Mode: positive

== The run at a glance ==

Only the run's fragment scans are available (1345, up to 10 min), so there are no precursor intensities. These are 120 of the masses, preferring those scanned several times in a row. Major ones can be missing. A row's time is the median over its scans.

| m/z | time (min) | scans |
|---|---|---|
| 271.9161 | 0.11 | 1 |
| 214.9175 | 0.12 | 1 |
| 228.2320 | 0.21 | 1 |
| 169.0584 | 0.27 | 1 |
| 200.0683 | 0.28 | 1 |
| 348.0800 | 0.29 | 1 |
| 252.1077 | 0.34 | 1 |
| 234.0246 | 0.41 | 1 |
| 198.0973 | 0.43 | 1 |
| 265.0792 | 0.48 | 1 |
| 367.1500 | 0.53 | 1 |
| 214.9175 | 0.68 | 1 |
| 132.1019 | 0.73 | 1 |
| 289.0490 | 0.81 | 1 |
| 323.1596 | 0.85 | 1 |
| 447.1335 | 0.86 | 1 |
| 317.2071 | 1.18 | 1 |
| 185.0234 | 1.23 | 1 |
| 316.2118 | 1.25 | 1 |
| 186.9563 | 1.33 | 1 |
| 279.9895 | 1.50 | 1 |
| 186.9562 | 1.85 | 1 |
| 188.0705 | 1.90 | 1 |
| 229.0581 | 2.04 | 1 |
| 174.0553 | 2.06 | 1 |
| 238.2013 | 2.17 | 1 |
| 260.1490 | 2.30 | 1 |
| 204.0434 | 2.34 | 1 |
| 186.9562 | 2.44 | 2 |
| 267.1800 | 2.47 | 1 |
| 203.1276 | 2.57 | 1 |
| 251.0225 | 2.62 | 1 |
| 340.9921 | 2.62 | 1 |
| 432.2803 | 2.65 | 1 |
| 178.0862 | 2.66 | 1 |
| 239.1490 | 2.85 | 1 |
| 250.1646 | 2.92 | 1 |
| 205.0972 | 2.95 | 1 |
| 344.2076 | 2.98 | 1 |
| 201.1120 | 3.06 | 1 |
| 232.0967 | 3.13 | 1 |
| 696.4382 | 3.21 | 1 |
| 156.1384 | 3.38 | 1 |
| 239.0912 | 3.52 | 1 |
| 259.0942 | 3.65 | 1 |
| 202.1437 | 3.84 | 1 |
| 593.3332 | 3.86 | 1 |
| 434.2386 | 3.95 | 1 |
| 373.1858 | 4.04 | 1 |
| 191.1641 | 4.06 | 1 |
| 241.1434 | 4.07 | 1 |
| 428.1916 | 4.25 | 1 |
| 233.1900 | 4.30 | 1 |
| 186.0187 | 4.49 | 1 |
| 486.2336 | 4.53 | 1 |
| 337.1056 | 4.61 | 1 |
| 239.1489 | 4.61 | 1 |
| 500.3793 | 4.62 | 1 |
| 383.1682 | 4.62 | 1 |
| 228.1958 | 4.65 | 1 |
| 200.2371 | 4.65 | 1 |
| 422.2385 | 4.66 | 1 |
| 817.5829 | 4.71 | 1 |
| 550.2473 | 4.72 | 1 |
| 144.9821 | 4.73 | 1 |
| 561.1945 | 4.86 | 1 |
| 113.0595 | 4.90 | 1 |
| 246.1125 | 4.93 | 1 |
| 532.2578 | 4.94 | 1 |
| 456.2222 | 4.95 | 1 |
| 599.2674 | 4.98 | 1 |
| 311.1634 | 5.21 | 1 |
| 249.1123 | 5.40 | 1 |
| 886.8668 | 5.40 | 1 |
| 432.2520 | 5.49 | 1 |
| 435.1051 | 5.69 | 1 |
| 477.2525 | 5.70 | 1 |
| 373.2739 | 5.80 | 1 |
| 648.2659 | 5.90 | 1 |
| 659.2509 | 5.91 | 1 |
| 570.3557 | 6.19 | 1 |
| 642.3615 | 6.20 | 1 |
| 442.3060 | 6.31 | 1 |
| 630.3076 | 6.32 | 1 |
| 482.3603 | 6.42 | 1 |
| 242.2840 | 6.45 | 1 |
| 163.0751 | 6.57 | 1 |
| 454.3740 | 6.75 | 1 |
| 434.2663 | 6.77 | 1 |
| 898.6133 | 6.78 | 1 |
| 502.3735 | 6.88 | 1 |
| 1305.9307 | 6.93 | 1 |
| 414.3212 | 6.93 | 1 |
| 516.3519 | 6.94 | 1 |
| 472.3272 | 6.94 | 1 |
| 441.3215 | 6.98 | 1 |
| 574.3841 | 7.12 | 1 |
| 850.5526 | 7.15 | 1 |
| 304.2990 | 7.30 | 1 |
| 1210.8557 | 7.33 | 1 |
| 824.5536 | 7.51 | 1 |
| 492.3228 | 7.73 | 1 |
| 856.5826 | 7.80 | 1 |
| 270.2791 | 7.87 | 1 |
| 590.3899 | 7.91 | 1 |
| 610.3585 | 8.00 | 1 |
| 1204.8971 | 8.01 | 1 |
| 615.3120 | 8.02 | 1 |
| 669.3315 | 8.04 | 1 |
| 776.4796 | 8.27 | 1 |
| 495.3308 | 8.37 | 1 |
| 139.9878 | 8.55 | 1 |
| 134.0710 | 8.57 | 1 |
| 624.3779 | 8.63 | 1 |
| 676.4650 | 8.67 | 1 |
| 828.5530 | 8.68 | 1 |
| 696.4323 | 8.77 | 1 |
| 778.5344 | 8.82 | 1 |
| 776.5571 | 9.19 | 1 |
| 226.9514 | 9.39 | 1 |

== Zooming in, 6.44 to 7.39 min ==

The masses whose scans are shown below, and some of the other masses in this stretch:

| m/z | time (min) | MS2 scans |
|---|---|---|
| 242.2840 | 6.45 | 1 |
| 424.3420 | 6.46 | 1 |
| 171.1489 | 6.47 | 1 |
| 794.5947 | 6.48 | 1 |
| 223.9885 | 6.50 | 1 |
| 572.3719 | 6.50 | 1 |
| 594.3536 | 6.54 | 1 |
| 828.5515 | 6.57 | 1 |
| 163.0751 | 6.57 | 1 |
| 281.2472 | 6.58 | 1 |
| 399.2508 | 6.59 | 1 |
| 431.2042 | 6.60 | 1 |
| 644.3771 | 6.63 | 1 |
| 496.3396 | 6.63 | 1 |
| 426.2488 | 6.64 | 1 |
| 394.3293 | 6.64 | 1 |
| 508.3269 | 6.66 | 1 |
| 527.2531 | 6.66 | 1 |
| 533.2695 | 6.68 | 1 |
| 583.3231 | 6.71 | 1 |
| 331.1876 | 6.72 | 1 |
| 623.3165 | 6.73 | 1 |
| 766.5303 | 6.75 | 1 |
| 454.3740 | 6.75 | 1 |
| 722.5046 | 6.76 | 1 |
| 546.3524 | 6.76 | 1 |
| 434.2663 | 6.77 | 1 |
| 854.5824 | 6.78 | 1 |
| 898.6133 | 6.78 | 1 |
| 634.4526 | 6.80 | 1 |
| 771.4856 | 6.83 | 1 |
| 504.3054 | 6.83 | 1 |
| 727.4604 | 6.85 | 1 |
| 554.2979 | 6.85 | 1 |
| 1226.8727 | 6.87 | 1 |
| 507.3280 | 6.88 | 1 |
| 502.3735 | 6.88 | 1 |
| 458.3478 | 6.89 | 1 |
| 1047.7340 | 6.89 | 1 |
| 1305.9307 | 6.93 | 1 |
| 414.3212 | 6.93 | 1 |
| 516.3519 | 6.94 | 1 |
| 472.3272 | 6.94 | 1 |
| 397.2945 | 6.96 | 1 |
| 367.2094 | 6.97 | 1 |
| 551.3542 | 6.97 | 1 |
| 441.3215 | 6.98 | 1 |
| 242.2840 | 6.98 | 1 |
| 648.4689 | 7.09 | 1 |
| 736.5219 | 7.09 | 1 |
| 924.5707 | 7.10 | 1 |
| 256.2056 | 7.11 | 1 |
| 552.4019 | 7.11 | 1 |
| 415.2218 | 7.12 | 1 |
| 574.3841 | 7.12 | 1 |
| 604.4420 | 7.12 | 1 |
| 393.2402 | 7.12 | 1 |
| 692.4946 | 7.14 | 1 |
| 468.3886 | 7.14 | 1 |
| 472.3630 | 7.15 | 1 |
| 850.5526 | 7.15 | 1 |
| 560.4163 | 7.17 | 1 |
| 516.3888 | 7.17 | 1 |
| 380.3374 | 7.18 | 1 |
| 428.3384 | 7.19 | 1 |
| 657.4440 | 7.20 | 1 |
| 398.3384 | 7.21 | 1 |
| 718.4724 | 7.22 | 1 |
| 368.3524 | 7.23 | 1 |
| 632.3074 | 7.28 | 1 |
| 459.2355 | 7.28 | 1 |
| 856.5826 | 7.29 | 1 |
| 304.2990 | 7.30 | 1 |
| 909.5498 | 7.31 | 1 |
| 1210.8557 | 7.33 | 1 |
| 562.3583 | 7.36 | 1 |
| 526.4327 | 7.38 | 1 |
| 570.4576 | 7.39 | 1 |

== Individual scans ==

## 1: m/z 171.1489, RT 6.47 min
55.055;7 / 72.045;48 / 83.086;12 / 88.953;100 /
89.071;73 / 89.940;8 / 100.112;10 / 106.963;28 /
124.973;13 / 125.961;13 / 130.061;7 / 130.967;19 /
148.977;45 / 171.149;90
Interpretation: Fragments: 89.071 C3H9N2O+, 72.045 C3H6NO+. Likely formula C9H18N2O ([M+H]+, ion C9H19N2O+).

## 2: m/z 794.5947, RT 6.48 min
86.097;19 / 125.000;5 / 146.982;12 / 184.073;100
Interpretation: Tentatively the lipid PC O-34:1;O3 (C42H84NO10P, [M+H]+). (p = 0.67)

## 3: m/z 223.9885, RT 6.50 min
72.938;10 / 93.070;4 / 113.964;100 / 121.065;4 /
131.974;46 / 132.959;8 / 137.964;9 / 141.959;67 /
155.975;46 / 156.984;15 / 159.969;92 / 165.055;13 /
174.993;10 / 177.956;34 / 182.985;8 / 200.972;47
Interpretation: Reads as inorganic or metal-containing ion. (p = 0.80)

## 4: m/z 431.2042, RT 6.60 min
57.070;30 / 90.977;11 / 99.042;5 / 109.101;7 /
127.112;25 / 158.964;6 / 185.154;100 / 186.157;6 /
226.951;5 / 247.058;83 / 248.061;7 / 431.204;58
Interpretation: Best ion formula, uncertain: C22H32NaO7+. (p = 0.56)

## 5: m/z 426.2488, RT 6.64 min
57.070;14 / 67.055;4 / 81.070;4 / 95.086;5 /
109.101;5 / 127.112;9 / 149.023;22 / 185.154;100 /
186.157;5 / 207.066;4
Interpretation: Peaks explained: 185.154 C11H21O2+, 149.023 C8H5O3+, 127.112 C8H15O+, 57.070 C4H9+. Best ion formula, uncertain: C22H36NO7+. (p = 0.54)

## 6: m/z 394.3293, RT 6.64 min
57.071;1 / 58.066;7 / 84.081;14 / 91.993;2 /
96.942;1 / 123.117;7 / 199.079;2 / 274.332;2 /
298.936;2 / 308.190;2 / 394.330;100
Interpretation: Composition C22H45NNaO3+; not identified further. Another ion of the same compound would help confirm this. (p = 0.96)

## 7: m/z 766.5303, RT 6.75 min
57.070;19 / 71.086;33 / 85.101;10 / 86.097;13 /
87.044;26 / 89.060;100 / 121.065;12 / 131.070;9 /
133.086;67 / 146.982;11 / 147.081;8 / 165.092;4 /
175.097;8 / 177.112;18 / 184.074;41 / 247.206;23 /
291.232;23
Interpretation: By mass alone: 133.086 C6H13O3+, 89.060 C4H9O2+, 87.044 C4H7O2+, 71.086 C5H11+, 57.070 C4H9+. Possible markers: 133.086 (polyethylene glycol unit), 89.060 (polyethylene glycol unit).

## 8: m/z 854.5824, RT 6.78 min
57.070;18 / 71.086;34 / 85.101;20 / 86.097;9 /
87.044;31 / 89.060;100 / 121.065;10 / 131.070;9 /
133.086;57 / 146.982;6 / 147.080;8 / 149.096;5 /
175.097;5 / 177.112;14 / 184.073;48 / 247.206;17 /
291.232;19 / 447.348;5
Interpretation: By mass alone: 133.086 C6H13O3+, 89.060 C4H9O2+, 87.044 C4H7O2+, 85.101 C6H13+, 71.086 C5H11+. Possible markers: 133.086 (polyethylene glycol unit), 89.060 (polyethylene glycol unit).

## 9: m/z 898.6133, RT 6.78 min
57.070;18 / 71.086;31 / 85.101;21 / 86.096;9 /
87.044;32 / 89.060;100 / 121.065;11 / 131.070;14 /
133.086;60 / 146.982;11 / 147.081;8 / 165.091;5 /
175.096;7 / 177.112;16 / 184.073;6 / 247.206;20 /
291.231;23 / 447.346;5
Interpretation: Assigned ions: 133.086 C6H13O3+, 89.060 C4H9O2+. Tentatively CCCCCCCCCc1ccc(OCCOCCOCCOCCOCCOCCOCCOCCOCCOCCOCCOCCOCCOCCOCCO)cc1 or a related isomer (C45H84O16, [M+NH4]+). (p = 0.52).
Structure candidates for C45H84O16 [M+NH4]+, most likely first: 39% CCCCCCCCCc1ccc(OCCOCCOCCOCCOCCOCCOCCOCCOCCOCCOCCOCCOCCOCCOCCO)cc1; 4% CCC(C)CCC(CC)c1ccc(OCCOCCOCCOCCOCCOCCOCCOCCOCCOCCOCCOCCOCCOCCOCCO)cc1; 57% other

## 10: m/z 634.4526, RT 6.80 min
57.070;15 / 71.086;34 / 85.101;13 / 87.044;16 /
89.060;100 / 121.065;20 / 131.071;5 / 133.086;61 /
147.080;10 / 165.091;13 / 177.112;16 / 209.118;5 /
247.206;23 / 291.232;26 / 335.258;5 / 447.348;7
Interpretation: Assigned product ions: 291.232 C19H31O2+, 133.086 C6H13O3+, 89.060 C4H9O2+, 71.086 C5H11+. [M+NH4]+ of Nonoxynol-9 (C33H60O10); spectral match. CCCCCCCCCc1ccc(OCCOCCOCCOCCOCCOCCOCCOCCOCCO)cc1. Compound class: Phenol ethers.

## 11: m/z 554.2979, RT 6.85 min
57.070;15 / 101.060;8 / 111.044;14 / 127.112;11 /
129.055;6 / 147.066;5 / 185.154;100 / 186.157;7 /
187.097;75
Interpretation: By mass alone: 129.055 C6H9O3+, 127.112 C8H15O+, 111.044 C6H7O2+, 101.060 C5H9O2+, 57.070 C4H9+. Ranked ion formulas (unconfirmed): C28H44NO10+, score 0.10.

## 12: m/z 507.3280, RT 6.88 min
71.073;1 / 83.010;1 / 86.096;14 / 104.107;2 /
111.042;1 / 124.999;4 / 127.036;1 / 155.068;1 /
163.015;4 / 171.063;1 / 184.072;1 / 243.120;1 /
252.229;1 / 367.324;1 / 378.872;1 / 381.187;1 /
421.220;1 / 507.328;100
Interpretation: By mass alone: 104.107 C5H14NO+, 86.096 C5H12N+. Possible markers: 104.107 (choline).

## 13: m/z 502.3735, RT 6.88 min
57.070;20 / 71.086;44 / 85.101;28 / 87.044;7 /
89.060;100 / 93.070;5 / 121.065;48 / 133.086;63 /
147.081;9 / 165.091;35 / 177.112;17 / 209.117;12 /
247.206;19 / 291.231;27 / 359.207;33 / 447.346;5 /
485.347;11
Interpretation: Composition C27H52NO7+; not identified further. (p = 1.00) Class: Benzene and substituted derivatives.

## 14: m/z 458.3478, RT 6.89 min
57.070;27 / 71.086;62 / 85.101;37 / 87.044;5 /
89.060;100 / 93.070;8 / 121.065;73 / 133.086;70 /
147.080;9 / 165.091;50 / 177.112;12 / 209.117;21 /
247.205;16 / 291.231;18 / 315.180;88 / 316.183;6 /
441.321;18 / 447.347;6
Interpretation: Neutral losses: NH3 to 441.321. Likely formula C25H44O6 ([M+NH4]+, ion C25H48NO6+). (p = 0.98).
Structure candidates for C25H44O6 [M+NH4]+, most likely first: 28% CCCCCCC(C)(C)c1ccc(OCCOCCOCCOCCOCCO)cc1; 14% CCCCCCCCCc1ccc(OCCOCCOCCOCCOCCO)cc1; 58% other

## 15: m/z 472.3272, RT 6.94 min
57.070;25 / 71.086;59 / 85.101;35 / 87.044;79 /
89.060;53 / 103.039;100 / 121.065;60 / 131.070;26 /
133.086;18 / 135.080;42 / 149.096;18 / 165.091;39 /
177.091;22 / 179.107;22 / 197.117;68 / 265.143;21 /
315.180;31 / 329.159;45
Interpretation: Tentatively CCCCCCCCCc1ccc(OCCOCCOCCOCCOCC(=O)O)cc1 or a related isomer (C25H42O7, [M+NH4]+). (p = 0.52).
Structure candidates for C25H42O7 [M+NH4]+, most likely first: 11% CCCCCCCCCc1ccc(OCCOCCOCCOCCOCC(=O)O)cc1; 9% CCC(C)CCC(CC)c1ccc(OCCOCCOCCOCCOCC(=O)O)cc1; 5% CCCCCCC(C)(C)c1ccc(OCCOCCOCCOCCOCC(=O)O)cc1 (in silico); 75% other

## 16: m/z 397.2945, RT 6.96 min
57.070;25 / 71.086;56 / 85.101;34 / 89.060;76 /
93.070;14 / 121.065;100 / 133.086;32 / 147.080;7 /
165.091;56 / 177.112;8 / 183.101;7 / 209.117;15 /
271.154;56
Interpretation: Likely formula C23H40O5 ([M+H]+, ion C23H41O5+). (p = 0.99).
Structure candidates for C23H40O5 [M+H]+, most likely first: 17% CCCCCCC(C)(C)c1ccc(OCCOCCOCCOCCO)cc1; 15% nonoxynol 4, CCCCCCCCCc1ccc(OCCOCCOCCOCCO)cc1; 68% other

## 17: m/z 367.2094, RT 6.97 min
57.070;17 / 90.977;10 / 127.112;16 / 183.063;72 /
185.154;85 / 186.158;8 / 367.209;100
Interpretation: Best ion formula, uncertain: C18H32NaO6+. (p = 0.76)

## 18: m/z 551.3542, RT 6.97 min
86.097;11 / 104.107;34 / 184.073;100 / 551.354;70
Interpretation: By mass alone: 104.107 C5H14NO+, 86.097 C5H12N+. Possible markers: 104.107 (choline).

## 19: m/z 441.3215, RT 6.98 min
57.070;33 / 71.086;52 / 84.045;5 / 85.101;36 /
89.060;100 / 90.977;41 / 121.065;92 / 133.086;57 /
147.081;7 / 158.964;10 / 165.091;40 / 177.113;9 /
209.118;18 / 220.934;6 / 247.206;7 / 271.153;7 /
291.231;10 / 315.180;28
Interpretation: Tentatively CCCCCCC(C)(C)c1ccc(OCCOCCOCCOCCOCCO)cc1 or a related isomer (C25H44O6, [M+H]+). (p = 0.51).
Structure candidates for C25H44O6 [M+H]+, most likely first: 18% CCCCCCC(C)(C)c1ccc(OCCOCCOCCOCCOCCO)cc1; 13% CCCCCCCCCc1ccc(OCCOCCOCCOCCOCCO)cc1; 69% other

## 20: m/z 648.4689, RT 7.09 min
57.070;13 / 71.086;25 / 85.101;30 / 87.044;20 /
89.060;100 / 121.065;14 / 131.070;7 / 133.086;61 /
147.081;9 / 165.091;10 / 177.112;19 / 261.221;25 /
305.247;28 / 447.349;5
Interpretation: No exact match. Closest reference: Nonoxynol-9, CCCCCCCCCc1ccc(OCCOCCOCCOCCOCCOCCOCCOCCOCCO)cc1 ([M+NH4]+ 634.4525), shifted by +14.0157 (+CH2). Ion C34H66NO10+, neutral C34H62O10. Most simply one more CH2 (methylated form or homolog), position undetermined. The link is tentative.

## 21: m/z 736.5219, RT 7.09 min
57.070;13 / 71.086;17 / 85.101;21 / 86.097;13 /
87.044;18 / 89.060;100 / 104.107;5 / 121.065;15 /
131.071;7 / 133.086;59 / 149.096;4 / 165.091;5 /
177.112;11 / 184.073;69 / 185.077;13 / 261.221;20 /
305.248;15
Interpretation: By mass alone: 133.086 C6H13O3+, 89.060 C4H9O2+, 87.044 C4H7O2+, 85.101 C6H13+, 71.086 C5H11+. Possible markers: 133.086 (polyethylene glycol unit), 89.060 (polyethylene glycol unit).

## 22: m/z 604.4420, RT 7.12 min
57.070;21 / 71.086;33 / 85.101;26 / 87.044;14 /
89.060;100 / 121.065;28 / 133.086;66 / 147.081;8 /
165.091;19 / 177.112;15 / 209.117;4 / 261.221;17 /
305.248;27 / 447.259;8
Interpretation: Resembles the [M+NH4]+ spectrum of Nonoxynol-9 (CCCCCCCCCc1ccc(OCCOCCOCCOCCOCCOCCOCCOCCOCCO)cc1, m/z 634.4525); the precursor differs by -CH2O. Formula C32H58O9, [M+NH4]+. The scaffold is a hypothesis.

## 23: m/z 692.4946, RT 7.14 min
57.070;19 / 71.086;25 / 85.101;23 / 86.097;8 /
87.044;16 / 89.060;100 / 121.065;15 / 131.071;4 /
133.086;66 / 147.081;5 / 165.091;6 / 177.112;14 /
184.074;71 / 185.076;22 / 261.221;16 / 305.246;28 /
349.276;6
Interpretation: By mass alone: 133.086 C6H13O3+, 89.060 C4H9O2+, 85.101 C6H13+, 71.086 C5H11+, 57.070 C4H9+. Possible markers: 133.086 (polyethylene glycol unit), 89.060 (polyethylene glycol unit).

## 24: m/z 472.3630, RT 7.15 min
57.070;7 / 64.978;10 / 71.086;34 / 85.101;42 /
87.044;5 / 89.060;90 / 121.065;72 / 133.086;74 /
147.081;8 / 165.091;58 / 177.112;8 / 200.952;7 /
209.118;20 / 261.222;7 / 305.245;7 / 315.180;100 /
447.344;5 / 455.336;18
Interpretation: Composition C26H50NO6+; not identified further. (p = 1.00) Class: Benzene and substituted derivatives.

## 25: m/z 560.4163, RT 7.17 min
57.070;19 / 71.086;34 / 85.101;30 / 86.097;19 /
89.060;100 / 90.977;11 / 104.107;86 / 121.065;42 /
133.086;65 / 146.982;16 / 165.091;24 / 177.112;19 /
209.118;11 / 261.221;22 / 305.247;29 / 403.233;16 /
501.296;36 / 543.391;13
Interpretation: Neutral losses: NH3 to 543.391. By mass alone: 133.086 C6H13O3+, 121.065 C8H9O+, 104.107 C5H14NO+, 89.060 C4H9O2+, 71.086 C5H11+. Possible markers: 133.086 (polyethylene glycol unit), 104.107 (choline), 89.060 (polyethylene glycol unit). Ranked ion formulas (unconfirmed): C30H58NO8+, score 0.85.

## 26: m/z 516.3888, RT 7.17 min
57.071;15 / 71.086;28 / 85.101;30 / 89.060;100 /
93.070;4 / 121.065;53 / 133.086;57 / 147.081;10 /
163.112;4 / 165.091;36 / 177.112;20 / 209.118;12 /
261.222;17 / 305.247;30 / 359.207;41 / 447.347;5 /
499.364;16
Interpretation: Neutral losses: NH3 to 499.364. Fragment formulas: 359.207 C18H31O7+, 165.091 C10H13O2+, 121.065 C8H9O+, 85.101 C6H13+. Tentatively CCCCCCCCCCc1ccc(OCCOCCOCCOCCOCCOCCO)cc1 or a related isomer (C28H50O7, [M+NH4]+). (p = 0.52).
Structure candidates for C28H50O7 [M+NH4]+, most likely first: 30% CCCCCCCCCCc1ccc(OCCOCCOCCOCCOCCOCCO)cc1; 3% CCCCCCCC(C)(C)c1ccc(OCCOCCOCCOCCOCCOCCO)cc1 (in silico); 67% other

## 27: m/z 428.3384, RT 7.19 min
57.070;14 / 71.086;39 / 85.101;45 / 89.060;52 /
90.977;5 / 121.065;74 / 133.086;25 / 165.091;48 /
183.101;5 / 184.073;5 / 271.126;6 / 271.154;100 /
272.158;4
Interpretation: Assigned ions: 271.154 C14H23O5+, 165.091 C10H13O2+, 121.065 C8H9O+, 85.101 C6H13+, 71.086 C5H11+, 57.070 C4H9+. Likely formula C24H42O5 ([M+NH4]+, ion C24H46NO5+). (p = 0.99)

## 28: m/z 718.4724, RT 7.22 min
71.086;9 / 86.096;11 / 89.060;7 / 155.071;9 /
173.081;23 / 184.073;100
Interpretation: By mass alone: 173.081 C8H13O4+, 155.071 C8H11O3+, 89.060 C4H9O2+, 86.096 C5H12N+, 71.086 C5H11+.

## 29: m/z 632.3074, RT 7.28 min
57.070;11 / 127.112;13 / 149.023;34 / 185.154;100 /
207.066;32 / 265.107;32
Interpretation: By mass alone: 127.112 C8H15O+, 57.070 C4H9+. Ranked ion formulas (unconfirmed): C33H46NO11+, score 0.51.

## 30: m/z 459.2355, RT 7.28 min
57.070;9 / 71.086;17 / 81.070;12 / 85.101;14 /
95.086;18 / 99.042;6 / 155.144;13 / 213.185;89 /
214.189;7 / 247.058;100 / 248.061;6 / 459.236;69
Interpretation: By mass alone: 155.144 C10H19O+, 95.086 C7H11+, 85.101 C6H13+, 81.070 C6H9+, 71.086 C5H11+. Ranked ion formulas (unconfirmed): C24H36NaO7+, score 0.60. Top candidate: [M+Na]+ of C24H36O7.

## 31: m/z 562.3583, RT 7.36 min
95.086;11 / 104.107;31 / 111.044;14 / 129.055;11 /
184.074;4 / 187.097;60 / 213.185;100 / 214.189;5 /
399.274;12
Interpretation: Ranked ion formulas (unconfirmed): C28H52NO10+, score 0.74. Under C28H52NO10+: fragment formulas: 213.185 C13H25O2+, 187.097 C9H15O4+.

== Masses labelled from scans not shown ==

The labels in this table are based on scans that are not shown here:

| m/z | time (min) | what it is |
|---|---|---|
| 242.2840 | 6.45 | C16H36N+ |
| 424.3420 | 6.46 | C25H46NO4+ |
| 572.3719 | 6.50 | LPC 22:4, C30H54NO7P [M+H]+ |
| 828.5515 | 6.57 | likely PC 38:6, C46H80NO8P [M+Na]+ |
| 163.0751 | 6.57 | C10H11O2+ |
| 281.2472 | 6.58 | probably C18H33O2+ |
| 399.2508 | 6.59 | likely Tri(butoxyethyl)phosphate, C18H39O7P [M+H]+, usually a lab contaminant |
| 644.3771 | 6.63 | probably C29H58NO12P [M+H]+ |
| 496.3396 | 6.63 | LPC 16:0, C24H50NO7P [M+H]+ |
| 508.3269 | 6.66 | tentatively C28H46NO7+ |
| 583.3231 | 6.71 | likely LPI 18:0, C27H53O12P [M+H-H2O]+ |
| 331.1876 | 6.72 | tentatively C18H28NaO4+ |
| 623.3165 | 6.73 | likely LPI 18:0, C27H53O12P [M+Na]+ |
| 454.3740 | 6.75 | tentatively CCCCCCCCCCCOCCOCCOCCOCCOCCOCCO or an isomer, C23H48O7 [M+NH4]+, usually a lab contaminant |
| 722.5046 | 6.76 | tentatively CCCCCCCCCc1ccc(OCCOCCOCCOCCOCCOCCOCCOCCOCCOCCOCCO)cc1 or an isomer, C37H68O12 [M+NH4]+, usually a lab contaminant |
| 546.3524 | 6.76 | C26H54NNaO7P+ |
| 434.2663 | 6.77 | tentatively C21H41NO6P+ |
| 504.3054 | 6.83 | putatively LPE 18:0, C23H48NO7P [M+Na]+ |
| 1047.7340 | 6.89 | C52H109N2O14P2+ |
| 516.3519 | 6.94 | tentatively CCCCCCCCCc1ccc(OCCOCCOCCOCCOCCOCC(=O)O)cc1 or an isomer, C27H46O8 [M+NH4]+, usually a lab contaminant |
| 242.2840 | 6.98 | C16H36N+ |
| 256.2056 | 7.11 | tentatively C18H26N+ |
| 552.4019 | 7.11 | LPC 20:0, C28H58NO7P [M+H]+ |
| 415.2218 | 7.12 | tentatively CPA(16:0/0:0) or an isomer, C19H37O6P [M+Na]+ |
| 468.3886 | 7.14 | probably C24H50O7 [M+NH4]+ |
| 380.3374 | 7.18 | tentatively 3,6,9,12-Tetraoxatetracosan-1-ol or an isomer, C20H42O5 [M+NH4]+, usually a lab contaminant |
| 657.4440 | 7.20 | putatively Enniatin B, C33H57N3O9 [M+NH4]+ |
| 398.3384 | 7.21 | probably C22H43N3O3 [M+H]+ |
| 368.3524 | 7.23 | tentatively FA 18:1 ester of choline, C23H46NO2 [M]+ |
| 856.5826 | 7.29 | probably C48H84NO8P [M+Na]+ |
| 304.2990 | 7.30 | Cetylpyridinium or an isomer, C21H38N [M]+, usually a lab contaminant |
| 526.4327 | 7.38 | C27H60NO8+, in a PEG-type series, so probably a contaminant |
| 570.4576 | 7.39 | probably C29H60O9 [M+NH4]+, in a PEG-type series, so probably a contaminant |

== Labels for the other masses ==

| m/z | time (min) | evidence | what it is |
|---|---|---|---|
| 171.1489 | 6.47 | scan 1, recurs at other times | probably C9H18N2O [M+H]+ (perhaps background, or a peak's tail) |
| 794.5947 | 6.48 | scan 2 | tentatively PC O-34:1;O3, C42H84NO10P [M+H]+ |
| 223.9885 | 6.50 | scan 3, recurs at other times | probably an inorganic or metal-containing ion (perhaps background, or a peak's tail) |
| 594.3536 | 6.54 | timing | probably [M+Na]+ of the molecule that gives 572.3719 (LPC 22:4) |
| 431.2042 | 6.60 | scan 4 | tentatively C22H32NaO7+ |
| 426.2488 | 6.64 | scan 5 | tentatively C22H36NO7+ |
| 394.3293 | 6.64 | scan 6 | probably C22H45NNaO3+ |
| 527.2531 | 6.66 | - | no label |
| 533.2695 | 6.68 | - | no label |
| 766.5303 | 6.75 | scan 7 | no label |
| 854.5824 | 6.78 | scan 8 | no label |
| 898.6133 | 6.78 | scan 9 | tentatively CCCCCCCCCc1ccc(OCCOCCOCCOCCOCCOCCOCCOCCOCCOCCOCCOCCOCCOCCOCCO)cc1 or an isomer, C45H84O16 [M+NH4]+, usually a lab contaminant |
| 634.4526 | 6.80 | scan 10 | putatively Nonoxynol-9, C33H60O10 [M+NH4]+, usually a lab contaminant |
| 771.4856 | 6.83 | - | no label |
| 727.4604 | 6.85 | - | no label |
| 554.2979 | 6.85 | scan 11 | no label |
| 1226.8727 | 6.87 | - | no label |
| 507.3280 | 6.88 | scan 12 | no label |
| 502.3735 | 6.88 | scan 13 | C27H52NO7+ |
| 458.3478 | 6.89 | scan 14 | probably C25H44O6 [M+NH4]+ |
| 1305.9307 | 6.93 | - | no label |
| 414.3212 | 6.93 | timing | probably [M+NH4]+ of the molecule that gives 397.2945 (C23H40O5) |
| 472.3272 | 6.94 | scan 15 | tentatively CCCCCCCCCc1ccc(OCCOCCOCCOCCOCC(=O)O)cc1 or an isomer, C25H42O7 [M+NH4]+, usually a lab contaminant |
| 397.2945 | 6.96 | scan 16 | probably C23H40O5 [M+H]+ |
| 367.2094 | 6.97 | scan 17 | tentatively C18H32NaO6+ |
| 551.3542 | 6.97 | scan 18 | no label |
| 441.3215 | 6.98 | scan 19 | tentatively CCCCCCC(C)(C)c1ccc(OCCOCCOCCOCCOCCO)cc1 or an isomer, C25H44O6 [M+H]+, usually a lab contaminant |
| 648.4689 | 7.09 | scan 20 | probably C34H62O10 [M+NH4]+, in a PEG-type series, so probably a contaminant |
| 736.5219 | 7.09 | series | probably a PEG-type polymer or detergent, in a series 44.026 Da apart in neutral mass |
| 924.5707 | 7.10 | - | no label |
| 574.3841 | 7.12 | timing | probably [M+Na]+ of the molecule that gives 552.4019 (LPC 20:0) |
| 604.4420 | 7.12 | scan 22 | probably C32H58O9 [M+NH4]+, in a PEG-type series, so probably a contaminant |
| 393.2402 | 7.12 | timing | probably [M+H]+ of the molecule that gives 415.2218 (tentatively CPA(16:0/0:0) or an isomer) |
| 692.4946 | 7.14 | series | probably a PEG-type polymer or detergent, in a series 44.026 Da apart in neutral mass |
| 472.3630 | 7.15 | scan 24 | C26H50NO6+, in a PEG-type series, so probably a contaminant |
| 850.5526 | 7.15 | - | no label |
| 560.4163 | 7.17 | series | probably a PEG-type polymer or detergent, in a series 44.026 Da apart in neutral mass |
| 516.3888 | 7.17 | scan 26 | tentatively CCCCCCCCCCc1ccc(OCCOCCOCCOCCOCCOCCO)cc1 or an isomer, C28H50O7 [M+NH4]+, usually a lab contaminant |
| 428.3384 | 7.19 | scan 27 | probably C24H42O5 [M+NH4]+, in a PEG-type series, so probably a contaminant |
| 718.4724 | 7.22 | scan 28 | no label |
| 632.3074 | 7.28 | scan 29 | no label |
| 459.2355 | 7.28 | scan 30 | no label |
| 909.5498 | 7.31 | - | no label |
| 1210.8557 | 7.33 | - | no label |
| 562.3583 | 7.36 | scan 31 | no label |

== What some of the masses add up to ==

- At 6.50 min, 2 masses probably come from one molecule, LPC 22:4 (C30H54NO7P): 572.3719 [M+H]+ and 594.3536 [M+Na]+.
- At 6.96 min, 2 masses probably come from one molecule, C23H40O5: 397.2945 [M+H]+ and 414.3212 [M+NH4]+.
- At 7.11 min, 2 masses probably come from one molecule, LPC 20:0 (C28H58NO7P): 552.4019 [M+H]+ and 574.3841 [M+Na]+.
- At 7.12 min, 2 masses probably come from one molecule, tentatively CPA(16:0/0:0) or an isomer (C19H37O6P): 415.2218 [M+Na]+ and 393.2402 [M+H]+.